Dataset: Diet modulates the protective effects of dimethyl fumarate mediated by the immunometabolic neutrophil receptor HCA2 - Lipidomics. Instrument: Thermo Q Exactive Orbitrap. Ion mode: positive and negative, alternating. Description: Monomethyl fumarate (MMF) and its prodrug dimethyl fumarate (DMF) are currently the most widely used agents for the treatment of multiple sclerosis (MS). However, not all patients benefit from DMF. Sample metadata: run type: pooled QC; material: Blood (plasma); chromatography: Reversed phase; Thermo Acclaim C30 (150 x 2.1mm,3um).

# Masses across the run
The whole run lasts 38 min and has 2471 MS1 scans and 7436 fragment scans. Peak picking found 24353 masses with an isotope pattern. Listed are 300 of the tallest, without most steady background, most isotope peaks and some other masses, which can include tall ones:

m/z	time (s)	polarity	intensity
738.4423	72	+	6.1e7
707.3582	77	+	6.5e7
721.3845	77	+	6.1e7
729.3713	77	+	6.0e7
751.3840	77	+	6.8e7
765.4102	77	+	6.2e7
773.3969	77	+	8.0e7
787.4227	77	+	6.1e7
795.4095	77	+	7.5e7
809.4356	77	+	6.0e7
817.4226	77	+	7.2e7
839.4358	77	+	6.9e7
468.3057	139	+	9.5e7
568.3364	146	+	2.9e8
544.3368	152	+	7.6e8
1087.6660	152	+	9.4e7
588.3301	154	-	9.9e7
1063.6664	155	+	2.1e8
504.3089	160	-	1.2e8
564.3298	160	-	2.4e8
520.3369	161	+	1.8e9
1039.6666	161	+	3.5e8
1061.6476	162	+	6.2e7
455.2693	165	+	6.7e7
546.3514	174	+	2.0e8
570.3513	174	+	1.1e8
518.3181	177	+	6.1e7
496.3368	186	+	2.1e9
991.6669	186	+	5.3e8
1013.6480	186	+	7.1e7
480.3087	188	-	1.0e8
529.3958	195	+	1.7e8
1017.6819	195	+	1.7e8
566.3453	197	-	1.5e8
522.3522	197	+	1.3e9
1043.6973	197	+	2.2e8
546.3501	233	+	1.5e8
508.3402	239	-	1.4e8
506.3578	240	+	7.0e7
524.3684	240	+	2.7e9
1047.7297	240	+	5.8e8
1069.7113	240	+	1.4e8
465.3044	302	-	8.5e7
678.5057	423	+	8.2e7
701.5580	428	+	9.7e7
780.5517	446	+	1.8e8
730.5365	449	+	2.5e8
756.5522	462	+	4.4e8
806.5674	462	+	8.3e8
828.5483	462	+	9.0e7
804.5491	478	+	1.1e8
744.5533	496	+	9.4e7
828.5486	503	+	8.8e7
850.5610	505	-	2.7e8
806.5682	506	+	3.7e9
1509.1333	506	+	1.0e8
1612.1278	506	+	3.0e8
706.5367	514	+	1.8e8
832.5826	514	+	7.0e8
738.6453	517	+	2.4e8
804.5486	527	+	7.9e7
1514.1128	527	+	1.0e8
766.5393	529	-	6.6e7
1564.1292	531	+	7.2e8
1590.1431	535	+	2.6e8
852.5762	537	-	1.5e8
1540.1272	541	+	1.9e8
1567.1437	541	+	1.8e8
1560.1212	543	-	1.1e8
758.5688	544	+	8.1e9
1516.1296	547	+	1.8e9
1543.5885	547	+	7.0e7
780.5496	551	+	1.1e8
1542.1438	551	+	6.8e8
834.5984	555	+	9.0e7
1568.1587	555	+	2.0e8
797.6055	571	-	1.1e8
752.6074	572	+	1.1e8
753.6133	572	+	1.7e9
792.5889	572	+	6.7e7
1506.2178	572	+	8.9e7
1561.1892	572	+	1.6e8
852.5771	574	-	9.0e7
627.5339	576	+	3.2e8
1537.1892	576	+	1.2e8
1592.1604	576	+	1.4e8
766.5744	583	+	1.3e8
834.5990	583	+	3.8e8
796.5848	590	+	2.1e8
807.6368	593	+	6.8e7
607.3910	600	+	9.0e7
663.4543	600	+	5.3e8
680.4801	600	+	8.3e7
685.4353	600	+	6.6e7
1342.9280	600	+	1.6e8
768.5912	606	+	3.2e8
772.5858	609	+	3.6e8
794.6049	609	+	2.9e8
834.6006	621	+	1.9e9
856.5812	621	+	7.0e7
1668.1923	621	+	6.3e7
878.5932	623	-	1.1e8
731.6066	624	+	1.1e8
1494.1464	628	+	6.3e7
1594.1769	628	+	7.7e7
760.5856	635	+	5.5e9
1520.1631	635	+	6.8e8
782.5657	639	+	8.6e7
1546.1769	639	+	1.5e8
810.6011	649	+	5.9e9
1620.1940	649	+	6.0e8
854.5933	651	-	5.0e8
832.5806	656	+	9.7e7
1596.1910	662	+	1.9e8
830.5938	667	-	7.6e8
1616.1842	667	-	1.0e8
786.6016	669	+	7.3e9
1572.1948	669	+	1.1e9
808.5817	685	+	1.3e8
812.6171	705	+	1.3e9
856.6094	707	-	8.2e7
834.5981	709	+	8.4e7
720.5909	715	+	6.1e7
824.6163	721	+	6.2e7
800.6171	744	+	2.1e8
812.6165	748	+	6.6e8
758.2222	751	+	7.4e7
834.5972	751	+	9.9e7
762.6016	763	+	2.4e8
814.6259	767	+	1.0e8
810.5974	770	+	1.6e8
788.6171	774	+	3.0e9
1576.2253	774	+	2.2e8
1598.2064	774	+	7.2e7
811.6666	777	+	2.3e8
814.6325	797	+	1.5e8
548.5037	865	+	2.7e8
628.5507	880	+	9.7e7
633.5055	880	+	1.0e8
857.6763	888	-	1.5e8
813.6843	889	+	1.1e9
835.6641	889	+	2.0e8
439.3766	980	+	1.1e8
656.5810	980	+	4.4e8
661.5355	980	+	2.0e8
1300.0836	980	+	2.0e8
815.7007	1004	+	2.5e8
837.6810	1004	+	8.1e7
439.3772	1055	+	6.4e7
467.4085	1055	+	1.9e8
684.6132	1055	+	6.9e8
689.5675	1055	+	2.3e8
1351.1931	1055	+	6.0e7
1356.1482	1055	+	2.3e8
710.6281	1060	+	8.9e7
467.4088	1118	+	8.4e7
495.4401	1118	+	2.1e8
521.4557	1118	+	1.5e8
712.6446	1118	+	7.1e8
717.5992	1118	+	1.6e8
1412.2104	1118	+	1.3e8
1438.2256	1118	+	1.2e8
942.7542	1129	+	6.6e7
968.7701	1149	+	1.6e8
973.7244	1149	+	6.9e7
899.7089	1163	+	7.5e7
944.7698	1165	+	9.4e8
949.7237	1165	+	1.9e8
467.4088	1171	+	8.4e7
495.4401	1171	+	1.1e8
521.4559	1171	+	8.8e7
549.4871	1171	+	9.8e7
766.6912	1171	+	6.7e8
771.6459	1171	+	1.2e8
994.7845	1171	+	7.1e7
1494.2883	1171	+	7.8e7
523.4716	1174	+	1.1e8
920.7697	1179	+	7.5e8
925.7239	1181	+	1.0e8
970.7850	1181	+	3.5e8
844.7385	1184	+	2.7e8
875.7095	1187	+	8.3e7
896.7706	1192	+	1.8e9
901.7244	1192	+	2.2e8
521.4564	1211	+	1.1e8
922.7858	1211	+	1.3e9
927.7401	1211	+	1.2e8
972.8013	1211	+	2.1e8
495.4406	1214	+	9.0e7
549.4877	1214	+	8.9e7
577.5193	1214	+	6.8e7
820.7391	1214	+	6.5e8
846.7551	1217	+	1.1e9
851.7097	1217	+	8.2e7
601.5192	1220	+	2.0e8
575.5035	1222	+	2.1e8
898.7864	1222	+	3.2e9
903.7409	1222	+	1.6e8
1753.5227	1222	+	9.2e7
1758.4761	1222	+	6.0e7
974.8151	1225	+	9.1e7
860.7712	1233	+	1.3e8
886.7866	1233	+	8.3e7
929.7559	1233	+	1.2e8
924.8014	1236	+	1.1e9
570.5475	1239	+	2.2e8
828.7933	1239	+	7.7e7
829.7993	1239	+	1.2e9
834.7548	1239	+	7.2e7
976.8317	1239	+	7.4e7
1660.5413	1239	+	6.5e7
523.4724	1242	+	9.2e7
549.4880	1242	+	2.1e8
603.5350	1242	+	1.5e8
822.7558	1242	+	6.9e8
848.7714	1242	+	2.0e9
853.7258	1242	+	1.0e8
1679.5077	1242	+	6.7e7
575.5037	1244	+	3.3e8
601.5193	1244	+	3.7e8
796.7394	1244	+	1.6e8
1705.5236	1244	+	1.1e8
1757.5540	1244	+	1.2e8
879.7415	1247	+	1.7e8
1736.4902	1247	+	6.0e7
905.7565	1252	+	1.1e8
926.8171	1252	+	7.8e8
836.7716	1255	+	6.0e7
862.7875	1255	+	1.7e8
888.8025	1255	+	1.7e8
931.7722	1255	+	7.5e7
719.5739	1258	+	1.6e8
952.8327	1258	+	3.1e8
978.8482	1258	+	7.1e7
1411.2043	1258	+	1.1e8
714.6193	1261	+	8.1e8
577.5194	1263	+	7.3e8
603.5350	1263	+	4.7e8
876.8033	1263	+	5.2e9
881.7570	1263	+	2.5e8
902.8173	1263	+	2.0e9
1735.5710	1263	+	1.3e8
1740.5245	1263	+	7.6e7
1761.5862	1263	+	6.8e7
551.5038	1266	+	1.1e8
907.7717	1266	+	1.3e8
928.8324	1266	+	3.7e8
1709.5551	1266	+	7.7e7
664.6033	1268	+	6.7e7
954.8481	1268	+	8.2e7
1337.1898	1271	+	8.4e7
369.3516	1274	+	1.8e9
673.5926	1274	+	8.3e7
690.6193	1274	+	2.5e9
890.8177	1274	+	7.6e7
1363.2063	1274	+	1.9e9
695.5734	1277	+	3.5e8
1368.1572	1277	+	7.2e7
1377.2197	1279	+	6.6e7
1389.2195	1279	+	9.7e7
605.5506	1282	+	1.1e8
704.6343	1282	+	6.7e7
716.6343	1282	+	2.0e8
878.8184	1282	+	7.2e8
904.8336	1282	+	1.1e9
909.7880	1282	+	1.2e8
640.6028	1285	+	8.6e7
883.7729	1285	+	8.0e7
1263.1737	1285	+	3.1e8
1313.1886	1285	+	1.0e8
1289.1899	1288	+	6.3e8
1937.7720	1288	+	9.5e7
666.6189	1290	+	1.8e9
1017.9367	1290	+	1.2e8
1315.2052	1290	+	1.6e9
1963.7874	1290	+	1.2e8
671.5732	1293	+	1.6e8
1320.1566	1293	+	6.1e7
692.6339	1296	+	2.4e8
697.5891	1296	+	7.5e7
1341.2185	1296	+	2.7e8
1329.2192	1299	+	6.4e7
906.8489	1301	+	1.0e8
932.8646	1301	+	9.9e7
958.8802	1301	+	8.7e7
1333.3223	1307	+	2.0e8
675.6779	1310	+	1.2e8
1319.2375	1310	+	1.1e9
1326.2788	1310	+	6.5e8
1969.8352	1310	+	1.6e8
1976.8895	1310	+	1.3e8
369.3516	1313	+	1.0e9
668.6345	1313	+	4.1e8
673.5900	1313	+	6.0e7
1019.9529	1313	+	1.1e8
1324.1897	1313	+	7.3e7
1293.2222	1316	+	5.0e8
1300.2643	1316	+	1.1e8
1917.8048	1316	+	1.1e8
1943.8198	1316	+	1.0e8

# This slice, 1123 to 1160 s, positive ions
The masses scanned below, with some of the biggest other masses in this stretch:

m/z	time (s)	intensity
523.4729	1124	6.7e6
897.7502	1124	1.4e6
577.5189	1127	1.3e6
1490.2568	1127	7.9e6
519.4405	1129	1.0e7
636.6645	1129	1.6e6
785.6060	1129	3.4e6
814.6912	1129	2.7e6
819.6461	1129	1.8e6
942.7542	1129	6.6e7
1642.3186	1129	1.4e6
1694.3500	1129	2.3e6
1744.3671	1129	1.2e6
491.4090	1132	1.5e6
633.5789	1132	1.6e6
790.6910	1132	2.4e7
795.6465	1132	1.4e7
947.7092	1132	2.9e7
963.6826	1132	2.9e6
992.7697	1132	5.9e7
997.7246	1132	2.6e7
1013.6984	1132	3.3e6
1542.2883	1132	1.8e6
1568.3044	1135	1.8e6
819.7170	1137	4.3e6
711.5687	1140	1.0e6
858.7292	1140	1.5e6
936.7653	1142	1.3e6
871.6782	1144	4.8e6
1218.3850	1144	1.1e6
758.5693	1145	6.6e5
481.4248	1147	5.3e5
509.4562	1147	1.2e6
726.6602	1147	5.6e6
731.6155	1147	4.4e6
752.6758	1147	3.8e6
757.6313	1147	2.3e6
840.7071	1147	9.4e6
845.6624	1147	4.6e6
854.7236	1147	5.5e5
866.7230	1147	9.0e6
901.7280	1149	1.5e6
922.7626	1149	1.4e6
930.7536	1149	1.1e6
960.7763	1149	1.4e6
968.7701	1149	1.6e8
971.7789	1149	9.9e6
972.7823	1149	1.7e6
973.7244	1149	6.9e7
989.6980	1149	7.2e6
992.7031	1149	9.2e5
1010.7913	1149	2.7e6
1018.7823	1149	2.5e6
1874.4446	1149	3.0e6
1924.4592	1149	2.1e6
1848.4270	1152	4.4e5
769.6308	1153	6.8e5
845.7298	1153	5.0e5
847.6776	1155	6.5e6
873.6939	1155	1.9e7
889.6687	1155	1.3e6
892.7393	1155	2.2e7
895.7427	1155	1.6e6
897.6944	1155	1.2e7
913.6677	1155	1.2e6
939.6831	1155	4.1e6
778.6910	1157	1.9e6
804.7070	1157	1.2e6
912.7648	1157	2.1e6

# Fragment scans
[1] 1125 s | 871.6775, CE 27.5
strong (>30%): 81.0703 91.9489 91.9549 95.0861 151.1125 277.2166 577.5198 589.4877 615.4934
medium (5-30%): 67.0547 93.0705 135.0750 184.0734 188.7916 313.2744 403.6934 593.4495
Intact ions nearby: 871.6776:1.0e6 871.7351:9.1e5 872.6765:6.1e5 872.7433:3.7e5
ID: Ion formula probably C55H92NaO6+.
Annotated peaks:
  m/z 67.0547 C5H7+
  m/z 81.0703 C6H9+
  m/z 93.0705 C7H9+
  m/z 95.0861 C7H11+
  m/z 151.1125 C10H15O+
  m/z 313.2744 C19H37O3+
  m/z 589.4877 C37H65O5+

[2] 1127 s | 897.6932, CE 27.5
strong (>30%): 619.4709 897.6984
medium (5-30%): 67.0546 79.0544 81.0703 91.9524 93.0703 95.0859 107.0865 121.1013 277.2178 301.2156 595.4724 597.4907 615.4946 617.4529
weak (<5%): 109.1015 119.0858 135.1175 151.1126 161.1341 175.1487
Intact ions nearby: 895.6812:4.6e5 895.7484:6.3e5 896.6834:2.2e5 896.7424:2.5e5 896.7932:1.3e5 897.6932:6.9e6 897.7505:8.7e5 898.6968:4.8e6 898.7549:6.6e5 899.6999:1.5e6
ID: Ion C57H94NaO6+, likely [M+Na]+ of C57H94O6; structure open. Likely class: Glycerolipids.
Annotated peaks:
  m/z 67.0546 C5H7+
  m/z 79.0544 C6H7+
  m/z 81.0703 C6H9+
  m/z 93.0703 C7H9+
  m/z 95.0859 C7H11+
  m/z 107.0865 C8H11+
  m/z 109.1015 C8H13+
  m/z 119.0858 C9H11+
  m/z 121.1013 C9H13+
  m/z 135.1175 C10H15+
  m/z 151.1126 C10H15O+
  m/z 161.1341 C12H17+
  m/z 175.1487 C13H19+
  m/z 277.2178 C18H29O2+
  m/z 615.4946 C37H68NaO5+
  m/z 617.4529 C39H62NaO4+
  m/z 897.6984 C57H94NaO6+ (precursor)

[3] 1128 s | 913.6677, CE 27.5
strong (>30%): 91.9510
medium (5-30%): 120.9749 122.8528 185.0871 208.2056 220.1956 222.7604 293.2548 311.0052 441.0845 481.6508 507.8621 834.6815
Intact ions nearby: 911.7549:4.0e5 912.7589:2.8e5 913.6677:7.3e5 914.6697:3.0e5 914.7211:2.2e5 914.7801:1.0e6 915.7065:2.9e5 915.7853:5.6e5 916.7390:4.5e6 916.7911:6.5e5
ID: Comes out with scan 2, and the two masses fit one molecule, C57H94O6, as [M+Na]+ there and [M+K]+ here. That would make the ion C57H94KO6+.

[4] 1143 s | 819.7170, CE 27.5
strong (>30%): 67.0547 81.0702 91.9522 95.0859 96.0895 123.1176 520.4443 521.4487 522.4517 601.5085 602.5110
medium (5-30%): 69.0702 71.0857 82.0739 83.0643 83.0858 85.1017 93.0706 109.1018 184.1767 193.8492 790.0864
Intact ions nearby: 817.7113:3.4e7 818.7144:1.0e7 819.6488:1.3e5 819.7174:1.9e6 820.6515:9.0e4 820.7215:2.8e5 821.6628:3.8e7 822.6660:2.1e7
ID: Composition C50H95N2O6+; not identified further. Another ion of the same compound would help confirm this.
Annotated peaks:
  m/z 67.0547 C5H7+
  m/z 69.0702 C5H9+
  m/z 71.0857 C5H11+
  m/z 81.0702 C6H9+
  m/z 83.0858 C6H11+
  m/z 85.1017 C6H13+
  m/z 93.0706 C7H9+
  m/z 95.0859 C7H11+
  m/z 109.1018 C8H13+
  m/z 123.1176 C9H15+
  m/z 521.4487 C32H59NO4+•
  m/z 522.4517 C32H60NO4+
  m/z 601.5085 C38H67NO4+•

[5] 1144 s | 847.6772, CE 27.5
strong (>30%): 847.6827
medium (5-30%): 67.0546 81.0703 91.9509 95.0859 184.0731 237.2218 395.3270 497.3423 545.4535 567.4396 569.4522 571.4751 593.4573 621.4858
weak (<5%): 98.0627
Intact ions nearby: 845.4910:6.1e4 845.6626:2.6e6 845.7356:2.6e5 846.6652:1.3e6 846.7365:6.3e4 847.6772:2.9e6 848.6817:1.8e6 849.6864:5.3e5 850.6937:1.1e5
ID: Composition C53H92NaO6+; not identified further. Another ion of the same compound would help confirm this.
Annotated peaks:
  m/z 67.0546 C5H7+
  m/z 81.0703 C6H9+
  m/z 95.0859 C7H11+
  m/z 237.2218 C16H29O+
  m/z 545.4535 C33H62NaO4+
  m/z 569.4522 C35H62NaO4+
  m/z 847.6827 C53H92NaO6+ (precursor)

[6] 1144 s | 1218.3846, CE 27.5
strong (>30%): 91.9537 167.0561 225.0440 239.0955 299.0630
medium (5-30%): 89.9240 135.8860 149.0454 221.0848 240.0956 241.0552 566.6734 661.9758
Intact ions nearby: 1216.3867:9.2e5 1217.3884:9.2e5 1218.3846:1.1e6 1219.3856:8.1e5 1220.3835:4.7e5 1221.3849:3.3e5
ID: Likely siloxane background ion.

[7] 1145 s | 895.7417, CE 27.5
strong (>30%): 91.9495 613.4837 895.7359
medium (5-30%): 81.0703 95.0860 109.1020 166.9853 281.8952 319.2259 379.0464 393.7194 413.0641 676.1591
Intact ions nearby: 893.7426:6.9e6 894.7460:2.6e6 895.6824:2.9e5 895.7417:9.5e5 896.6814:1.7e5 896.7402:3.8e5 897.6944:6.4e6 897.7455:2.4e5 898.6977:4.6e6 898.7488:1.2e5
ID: Composition C55H100NaO7+; not identified further. A better scan would help confirm this.

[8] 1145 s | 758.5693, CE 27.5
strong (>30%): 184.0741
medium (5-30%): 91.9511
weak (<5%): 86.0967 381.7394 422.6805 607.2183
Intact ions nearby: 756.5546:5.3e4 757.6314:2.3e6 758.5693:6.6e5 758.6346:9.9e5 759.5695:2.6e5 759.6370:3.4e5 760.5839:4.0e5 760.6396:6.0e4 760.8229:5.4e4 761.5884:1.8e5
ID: Probably PC 34:2, C42H80NO8P, as [M+H]+. The spectrum may be mixed.
Annotated peaks:
  m/z 86.0967 C5H12N+
  m/z 184.0741 C5H15NO4P+

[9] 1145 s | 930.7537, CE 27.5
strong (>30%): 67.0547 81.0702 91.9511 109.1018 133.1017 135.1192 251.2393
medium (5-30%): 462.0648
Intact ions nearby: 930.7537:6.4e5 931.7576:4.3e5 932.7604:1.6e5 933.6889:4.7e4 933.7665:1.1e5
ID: Ion formula probably C60H100NO6+. Likely class: Glycerolipids.
Annotated peaks:
  m/z 67.0547 C5H7+
  m/z 81.0702 C6H9+
  m/z 109.1018 C8H13+
  m/z 133.1017 C10H13+
  m/z 251.2393 C17H31O+

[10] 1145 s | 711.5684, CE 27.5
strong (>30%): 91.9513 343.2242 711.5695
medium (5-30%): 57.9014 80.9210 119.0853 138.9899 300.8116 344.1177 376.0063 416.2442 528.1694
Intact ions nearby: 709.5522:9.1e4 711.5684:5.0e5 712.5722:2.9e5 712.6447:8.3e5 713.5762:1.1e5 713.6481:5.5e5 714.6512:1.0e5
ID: Ion formula probably C47H76NaO3+. A better scan would help confirm this. Much of the strong signal is not assigned to this ion.

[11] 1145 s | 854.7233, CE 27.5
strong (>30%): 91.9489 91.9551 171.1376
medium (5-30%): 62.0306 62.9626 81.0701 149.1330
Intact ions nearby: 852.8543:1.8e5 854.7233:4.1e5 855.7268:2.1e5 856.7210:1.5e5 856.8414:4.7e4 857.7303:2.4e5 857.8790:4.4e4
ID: Ion formula probably C54H96NO6+. Much of the strong signal is not assigned to this ion.

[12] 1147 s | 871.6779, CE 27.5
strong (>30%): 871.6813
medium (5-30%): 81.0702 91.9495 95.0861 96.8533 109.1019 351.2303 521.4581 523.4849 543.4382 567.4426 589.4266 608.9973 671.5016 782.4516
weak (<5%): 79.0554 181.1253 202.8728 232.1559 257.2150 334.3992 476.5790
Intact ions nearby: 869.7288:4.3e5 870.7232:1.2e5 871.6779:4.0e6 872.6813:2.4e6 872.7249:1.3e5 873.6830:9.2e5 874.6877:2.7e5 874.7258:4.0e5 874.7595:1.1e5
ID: Composition C55H92NaO6+; not identified further. A better scan would help confirm this.
Annotated peaks:
  m/z 79.0554 C6H7+
  m/z 81.0702 C6H9+
  m/z 95.0861 C7H11+
  m/z 109.1019 C8H13+
  m/z 351.2303 C22H32NaO2+
  m/z 523.4849 C35H64NaO+
  m/z 543.4382 C33H60NaO4+
  m/z 671.5016 C43H68NaO4+
  m/z 871.6813 C55H92NaO6+ (precursor)

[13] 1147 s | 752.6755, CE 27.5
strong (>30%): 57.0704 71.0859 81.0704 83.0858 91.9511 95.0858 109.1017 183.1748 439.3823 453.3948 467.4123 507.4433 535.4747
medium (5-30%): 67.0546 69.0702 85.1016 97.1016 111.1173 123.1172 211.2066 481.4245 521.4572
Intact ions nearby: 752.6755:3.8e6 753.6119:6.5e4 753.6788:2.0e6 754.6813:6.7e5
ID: Level 3: TG 43:1 | C46H86O6 | [M+NH4]+.
Annotated peaks:
  m/z 57.0704 C4H9+
  m/z 67.0546 C5H7+
  m/z 69.0702 C5H9+
  m/z 71.0859 C5H11+
  m/z 81.0704 C6H9+
  m/z 83.0858 C6H11+
  m/z 85.1016 C6H13+
  m/z 95.0858 C7H11+
  m/z 97.1016 C7H13+
  m/z 109.1017 C8H13+
  m/z 111.1173 C8H15+
  m/z 123.1172 C9H15+
  m/z 183.1748 C12H23O+
  m/z 211.2066 C14H27O+
  m/z 439.3823 C27H51O4+
  m/z 453.3948 C28H53O4+
  m/z 467.4123 C29H55O4+
  m/z 481.4245 C30H57O4+
  m/z 507.4433 C32H59O4+
  m/z 521.4572 C33H61O4+
  m/z 535.4747 C34H63O4+

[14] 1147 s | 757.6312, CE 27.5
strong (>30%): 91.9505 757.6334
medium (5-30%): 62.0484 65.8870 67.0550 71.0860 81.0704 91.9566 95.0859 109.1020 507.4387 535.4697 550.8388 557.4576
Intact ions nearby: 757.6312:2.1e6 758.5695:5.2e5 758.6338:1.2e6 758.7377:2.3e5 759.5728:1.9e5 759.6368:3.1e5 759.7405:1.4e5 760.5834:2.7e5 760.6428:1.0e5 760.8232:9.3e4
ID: Appears at about the same time as scan 13, and together they fit one molecule, C46H86O6, as [M+NH4]+ there and [M+Na]+ here. That would make the ion C46H86NaO6+.

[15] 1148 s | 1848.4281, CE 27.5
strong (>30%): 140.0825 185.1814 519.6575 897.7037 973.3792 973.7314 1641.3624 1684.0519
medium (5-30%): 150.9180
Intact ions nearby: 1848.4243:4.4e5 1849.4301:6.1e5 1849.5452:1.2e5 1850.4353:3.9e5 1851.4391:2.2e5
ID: Ion formula probably C120H192NaO12+. Another ion of the same compound would help confirm this. Much of the strong signal is not assigned to this ion.

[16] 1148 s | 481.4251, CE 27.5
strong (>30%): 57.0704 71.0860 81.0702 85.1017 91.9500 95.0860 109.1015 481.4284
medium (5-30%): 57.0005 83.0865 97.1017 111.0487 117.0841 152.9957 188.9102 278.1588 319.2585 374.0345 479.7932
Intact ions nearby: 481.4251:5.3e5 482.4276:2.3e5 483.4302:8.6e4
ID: Appears at about the same time as scan 13, which has this ion among its fragments, so it may be a piece formed before the scan. From this scan alone: Ion formula probably C30H57O4+.
Annotated peaks:
  m/z 57.0704 C4H9+
  m/z 71.0860 C5H11+
  m/z 81.0702 C6H9+
  m/z 83.0865 C6H11+
  m/z 85.1017 C6H13+
  m/z 95.0860 C7H11+
  m/z 97.1017 C7H13+
  m/z 109.1015 C8H13+
  m/z 481.4284 C30H57O4+ (precursor)

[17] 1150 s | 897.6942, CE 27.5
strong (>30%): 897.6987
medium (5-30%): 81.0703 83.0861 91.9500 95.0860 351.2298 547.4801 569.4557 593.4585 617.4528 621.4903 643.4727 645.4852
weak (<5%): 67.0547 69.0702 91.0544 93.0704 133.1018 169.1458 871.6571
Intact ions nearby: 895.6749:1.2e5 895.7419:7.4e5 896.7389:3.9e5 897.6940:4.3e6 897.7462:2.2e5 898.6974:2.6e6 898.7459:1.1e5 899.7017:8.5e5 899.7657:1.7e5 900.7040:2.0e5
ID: Composition C57H94NaO6+; not identified further. Likely class: Glycerolipids. A better scan would help confirm this.
Annotated peaks:
  m/z 67.0547 C5H7+
  m/z 69.0702 C5H9+
  m/z 81.0703 C6H9+
  m/z 83.0861 C6H11+
  m/z 91.0544 C7H7+
  m/z 93.0704 C7H9+
  m/z 95.0860 C7H11+
  m/z 133.1018 C10H13+
  m/z 351.2298 C22H32NaO2+
  m/z 617.4528 C39H62NaO4+
  m/z 645.4852 C41H66NaO4+
  m/z 897.6987 C57H94NaO6+ (precursor)

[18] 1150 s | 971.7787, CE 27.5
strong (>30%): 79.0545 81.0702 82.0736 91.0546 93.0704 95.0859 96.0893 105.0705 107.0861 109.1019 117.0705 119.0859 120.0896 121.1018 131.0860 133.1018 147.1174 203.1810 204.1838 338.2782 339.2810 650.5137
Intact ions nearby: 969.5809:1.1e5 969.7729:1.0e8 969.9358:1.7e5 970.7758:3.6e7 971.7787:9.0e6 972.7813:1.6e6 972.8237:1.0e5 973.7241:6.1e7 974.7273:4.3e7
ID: Ion formula probably C62H103N2O6+. Another ion of the same compound would help confirm this.
Annotated peaks:
  m/z 79.0545 C6H7+
  m/z 81.0702 C6H9+
  m/z 91.0546 C7H7+
  m/z 93.0704 C7H9+
  m/z 95.0859 C7H11+
  m/z 105.0705 C8H9+
  m/z 107.0861 C8H11+
  m/z 109.1019 C8H13+
  m/z 117.0705 C9H9+
  m/z 119.0859 C9H11+
  m/z 121.1018 C9H13+
  m/z 131.0860 C10H11+
  m/z 133.1018 C10H13+
  m/z 147.1174 C11H15+
  m/z 203.1810 C15H23+
  m/z 339.2810 C23H35N2+
  m/z 650.5137 C42H68NO4+

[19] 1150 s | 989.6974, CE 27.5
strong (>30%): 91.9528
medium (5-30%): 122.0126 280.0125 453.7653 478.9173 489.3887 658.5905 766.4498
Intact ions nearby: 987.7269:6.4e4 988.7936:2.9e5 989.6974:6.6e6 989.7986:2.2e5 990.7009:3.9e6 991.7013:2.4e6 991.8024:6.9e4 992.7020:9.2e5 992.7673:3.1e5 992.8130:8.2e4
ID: Composition C63H98KO6+; not identified further. Another ion of the same compound would help confirm this. Much of the strong signal is not assigned to this ion.

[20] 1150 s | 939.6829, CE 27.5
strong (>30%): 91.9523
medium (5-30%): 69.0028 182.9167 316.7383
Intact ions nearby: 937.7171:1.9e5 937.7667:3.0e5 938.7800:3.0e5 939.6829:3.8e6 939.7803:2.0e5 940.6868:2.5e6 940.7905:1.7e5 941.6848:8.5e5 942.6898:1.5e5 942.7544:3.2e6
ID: Ion formula probably C59H96KO6+. Another ion of the same compound would help confirm this. Much of the strong signal is not assigned to this ion.

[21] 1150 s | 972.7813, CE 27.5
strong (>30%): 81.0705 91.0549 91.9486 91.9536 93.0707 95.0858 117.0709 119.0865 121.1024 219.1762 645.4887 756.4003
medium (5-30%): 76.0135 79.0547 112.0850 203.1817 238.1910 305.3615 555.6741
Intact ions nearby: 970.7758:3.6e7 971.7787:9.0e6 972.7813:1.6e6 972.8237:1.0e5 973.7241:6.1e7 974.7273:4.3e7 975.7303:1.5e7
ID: By mass alone: 121.1024 C9H13+, 119.0865 C9H11+, 117.0709 C9H9+, 95.0858 C7H11+, 93.0707 C7H9+, 91.0549 C7H7+, 81.0705 C6H9+, 79.0547 C6H7+. Commonly read as 91.0549 (benzyl or tropylium), though other structures fit.

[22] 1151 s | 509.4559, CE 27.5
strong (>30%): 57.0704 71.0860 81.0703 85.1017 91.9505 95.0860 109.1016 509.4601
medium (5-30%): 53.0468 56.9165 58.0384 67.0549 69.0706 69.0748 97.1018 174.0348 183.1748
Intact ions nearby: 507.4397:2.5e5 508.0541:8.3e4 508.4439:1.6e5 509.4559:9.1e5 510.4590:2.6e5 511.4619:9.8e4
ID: Composition C32H61O4+; not identified further. Likely class: Glycerolipids.
Annotated peaks:
  m/z 57.0704 C4H9+
  m/z 67.0549 C5H7+
  m/z 69.0706 C5H9+
  m/z 71.0860 C5H11+
  m/z 81.0703 C6H9+
  m/z 85.1017 C6H13+
  m/z 95.0860 C7H11+
  m/z 97.1018 C7H13+
  m/z 109.1016 C8H13+
  m/z 183.1748 C12H23O+
  m/z 509.4601 C32H61O4+ (precursor)

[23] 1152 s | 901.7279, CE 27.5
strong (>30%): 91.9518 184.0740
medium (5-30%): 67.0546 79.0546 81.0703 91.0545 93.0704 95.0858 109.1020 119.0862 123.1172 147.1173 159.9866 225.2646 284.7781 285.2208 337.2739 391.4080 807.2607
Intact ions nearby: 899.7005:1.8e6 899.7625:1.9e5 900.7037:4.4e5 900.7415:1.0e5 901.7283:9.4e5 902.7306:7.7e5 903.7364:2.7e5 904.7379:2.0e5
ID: By mass alone: 147.1173 C11H15+, 123.1172 C9H15+, 119.0862 C9H11+, 109.1020 C8H13+, 95.0858 C7H11+, 93.0704 C7H9+, 91.0545 C7H7+, 81.0703 C6H9+, 79.0546 C6H7+, 67.0546 C5H7+.

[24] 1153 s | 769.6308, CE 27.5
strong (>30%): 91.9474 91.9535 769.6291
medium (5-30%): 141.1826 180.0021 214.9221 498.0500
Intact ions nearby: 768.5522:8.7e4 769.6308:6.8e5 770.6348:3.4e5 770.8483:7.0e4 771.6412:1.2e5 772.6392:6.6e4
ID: Composition C47H86NaO6+; not identified further. A better scan would help confirm this. Much of the strong signal is not assigned to this ion.

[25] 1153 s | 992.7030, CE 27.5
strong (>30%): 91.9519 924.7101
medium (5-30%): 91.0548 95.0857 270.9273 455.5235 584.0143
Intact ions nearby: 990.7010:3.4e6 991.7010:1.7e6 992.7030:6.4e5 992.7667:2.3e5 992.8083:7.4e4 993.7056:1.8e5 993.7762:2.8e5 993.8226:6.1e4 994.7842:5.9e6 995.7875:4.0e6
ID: By mass alone: 95.0857 C7H11+, 91.0548 C7H7+. Commonly read as 91.0548 (benzyl or tropylium), though other structures fit.

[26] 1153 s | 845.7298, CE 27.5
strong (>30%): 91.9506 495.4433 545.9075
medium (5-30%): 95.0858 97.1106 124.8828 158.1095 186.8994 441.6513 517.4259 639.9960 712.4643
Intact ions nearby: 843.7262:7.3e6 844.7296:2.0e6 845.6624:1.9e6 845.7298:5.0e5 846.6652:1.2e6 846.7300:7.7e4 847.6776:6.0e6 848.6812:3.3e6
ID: Ion formula probably C52H97N2O6+. Another ion of the same compound would help confirm this. The spectrum may be mixed.

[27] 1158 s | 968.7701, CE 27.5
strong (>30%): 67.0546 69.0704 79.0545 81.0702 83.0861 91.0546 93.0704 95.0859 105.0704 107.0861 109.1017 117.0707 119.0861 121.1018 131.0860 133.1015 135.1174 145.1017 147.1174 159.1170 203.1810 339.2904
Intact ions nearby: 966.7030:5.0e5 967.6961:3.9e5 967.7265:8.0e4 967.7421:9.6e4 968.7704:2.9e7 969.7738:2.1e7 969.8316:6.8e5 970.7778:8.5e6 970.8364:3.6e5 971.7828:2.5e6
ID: Appears at about the same time as scan 19, and together they fit one molecule, C63H98O6, as [M+K]+ there and [M+NH4]+ here. That would make the ion C63H102NO6+.
Annotated peaks:
  m/z 67.0546 C5H7+
  m/z 69.0704 C5H9+
  m/z 79.0545 C6H7+
  m/z 81.0702 C6H9+
  m/z 83.0861 C6H11+
  m/z 91.0546 C7H7+
  m/z 93.0704 C7H9+
  m/z 95.0859 C7H11+
  m/z 105.0704 C8H9+
  m/z 107.0861 C8H11+
  m/z 109.1017 C8H13+
  m/z 117.0707 C9H9+
  m/z 119.0861 C9H11+
  m/z 121.1018 C9H13+
  m/z 131.0860 C10H11+
  m/z 133.1015 C10H13+
  m/z 135.1174 C10H15+
  m/z 145.1017 C11H13+
  m/z 147.1174 C11H15+
  m/z 159.1170 C12H15+
  m/z 203.1810 C15H23+
  m/z 339.2904 C21H39O3+

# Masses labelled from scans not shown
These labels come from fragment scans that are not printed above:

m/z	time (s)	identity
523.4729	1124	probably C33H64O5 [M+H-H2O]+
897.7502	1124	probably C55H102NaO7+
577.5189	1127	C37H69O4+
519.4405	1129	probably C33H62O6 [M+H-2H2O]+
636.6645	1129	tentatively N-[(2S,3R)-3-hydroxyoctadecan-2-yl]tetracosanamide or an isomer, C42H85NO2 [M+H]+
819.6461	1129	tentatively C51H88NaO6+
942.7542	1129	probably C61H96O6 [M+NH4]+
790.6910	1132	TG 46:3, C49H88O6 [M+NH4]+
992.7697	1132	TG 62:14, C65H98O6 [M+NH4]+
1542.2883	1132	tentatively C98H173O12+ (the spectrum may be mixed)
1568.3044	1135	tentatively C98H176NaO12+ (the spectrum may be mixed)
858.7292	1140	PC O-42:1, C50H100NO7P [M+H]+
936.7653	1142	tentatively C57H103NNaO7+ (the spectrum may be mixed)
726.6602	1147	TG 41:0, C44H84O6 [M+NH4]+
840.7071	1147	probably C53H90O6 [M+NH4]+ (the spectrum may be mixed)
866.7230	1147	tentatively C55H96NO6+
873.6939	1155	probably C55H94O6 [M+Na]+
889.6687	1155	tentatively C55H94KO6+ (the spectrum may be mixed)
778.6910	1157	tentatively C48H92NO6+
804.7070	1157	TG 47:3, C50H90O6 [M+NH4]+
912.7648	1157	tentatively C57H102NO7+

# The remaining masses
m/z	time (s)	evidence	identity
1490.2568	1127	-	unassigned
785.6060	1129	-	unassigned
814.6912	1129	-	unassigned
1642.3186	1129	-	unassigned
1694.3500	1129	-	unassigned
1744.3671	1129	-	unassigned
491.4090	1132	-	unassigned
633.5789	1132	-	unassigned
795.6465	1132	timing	probably [M+Na]+ of the molecule that gives 790.6910 (TG 46:3)
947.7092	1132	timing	probably [M+Na]+ of the molecule that gives 942.7542 (C61H96O6)
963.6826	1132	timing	probably [M+K]+ of the molecule that gives 942.7542 (C61H96O6)
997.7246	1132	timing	probably [M+Na]+ of the molecule that gives 992.7697 (TG 62:14)
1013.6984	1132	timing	probably [M+K]+ of the molecule that gives 992.7697 (TG 62:14)
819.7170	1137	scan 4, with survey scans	probably an isotope peak of 816.7081, and not the ion that its scan alone suggests
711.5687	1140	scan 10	tentatively C47H76NaO3+ (the spectrum may be mixed)
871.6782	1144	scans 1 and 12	tentatively C55H92NaO6+
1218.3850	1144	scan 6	probably a siloxane background ion
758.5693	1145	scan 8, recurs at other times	likely PC 34:2, C42H80NO8P [M+H]+ (the spectrum may be mixed) (perhaps background, or a peak's tail)
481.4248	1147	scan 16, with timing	C30H57O4+, probably an in-source fragment of the molecule that gives 752.6758 (TG 43:1)
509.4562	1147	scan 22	C32H61O4+
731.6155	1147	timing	probably [M+Na]+ of the molecule that gives 726.6602 (TG 41:0)
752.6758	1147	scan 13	TG 43:1, C46H86O6 [M+NH4]+
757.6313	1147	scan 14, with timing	probably [M+Na]+ of the molecule that gives 752.6758 (TG 43:1)
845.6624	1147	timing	probably [M+Na]+ of the molecule that gives 840.7071 (C53H90O6)
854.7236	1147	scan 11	tentatively C54H96NO6+ (the spectrum may be mixed)
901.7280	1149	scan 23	unassigned
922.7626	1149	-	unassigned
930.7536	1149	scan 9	tentatively C60H100NO6+
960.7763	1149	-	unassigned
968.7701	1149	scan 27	probably C63H98O6 [M+NH4]+
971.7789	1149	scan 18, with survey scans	probably an isotope peak of 968.7701, and not the ion that its scan alone suggests
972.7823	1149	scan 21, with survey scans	probably an isotope peak of 968.7701
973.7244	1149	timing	probably [M+Na]+ of the molecule that gives 968.7701 (C63H98O6)
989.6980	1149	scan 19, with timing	probably [M+K]+ of the molecule that gives 968.7701 (C63H98O6)
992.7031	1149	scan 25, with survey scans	probably an isotope peak of 989.6980
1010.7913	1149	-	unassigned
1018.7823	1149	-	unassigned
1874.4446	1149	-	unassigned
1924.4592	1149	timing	probably [2M+Na]+ of the molecule that gives 968.7701 (C63H98O6)
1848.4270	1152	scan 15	tentatively C120H192NaO12+ (the spectrum may be mixed)
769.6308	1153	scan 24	probably C47H86NaO6+ (the spectrum may be mixed)
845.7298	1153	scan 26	tentatively C52H97N2O6+ (the spectrum may be mixed)
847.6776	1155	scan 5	probably C53H92NaO6+
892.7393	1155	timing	probably [M+NH4]+ of the molecule that gives 897.6944 (C57H94O6)
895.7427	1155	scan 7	probably C55H100NaO7+
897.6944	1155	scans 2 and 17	probably C57H94O6 [M+Na]+
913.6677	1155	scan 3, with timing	probably [M+K]+ of the molecule that gives 897.6944 (C57H94O6)
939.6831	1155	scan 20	tentatively C59H96KO6+ (the spectrum may be mixed)

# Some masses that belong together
- At 1129 s, 3 masses probably come from one molecule, C61H96O6: 942.7542 [M+NH4]+, 947.7092 [M+Na]+ and 963.6826 [M+K]+.
- At 1132 s, 3 masses probably come from one molecule, TG 62:14 (C65H98O6): 992.7697 [M+NH4]+, 997.7246 [M+Na]+ and 1013.6984 [M+K]+.
- At 1132 s, 2 masses probably come from one molecule, TG 46:3 (C49H88O6): 790.6910 [M+NH4]+ and 795.6465 [M+Na]+.
- At 1147 s, 3 masses probably come from one molecule, TG 43:1 (C46H86O6): 752.6758 [M+NH4]+, 757.6313 [M+Na]+ and 481.4248 fragment.
- At 1147 s, 2 masses probably come from one molecule, TG 41:0 (C44H84O6): 726.6602 [M+NH4]+ and 731.6155 [M+Na]+.
- At 1147 s, 2 masses probably come from one molecule, C53H90O6: 840.7071 [M+NH4]+ and 845.6624 [M+Na]+.
- At 1149 s, 4 masses probably come from one molecule, C63H98O6: 968.7701 [M+NH4]+, 973.7244 [M+Na]+, 989.6980 [M+K]+ and 1924.4592 [2M+Na]+.
- At 1155 s, 3 masses probably come from one molecule, C57H94O6: 897.6944 [M+Na]+, 892.7393 [M+NH4]+ and 913.6677 [M+K]+.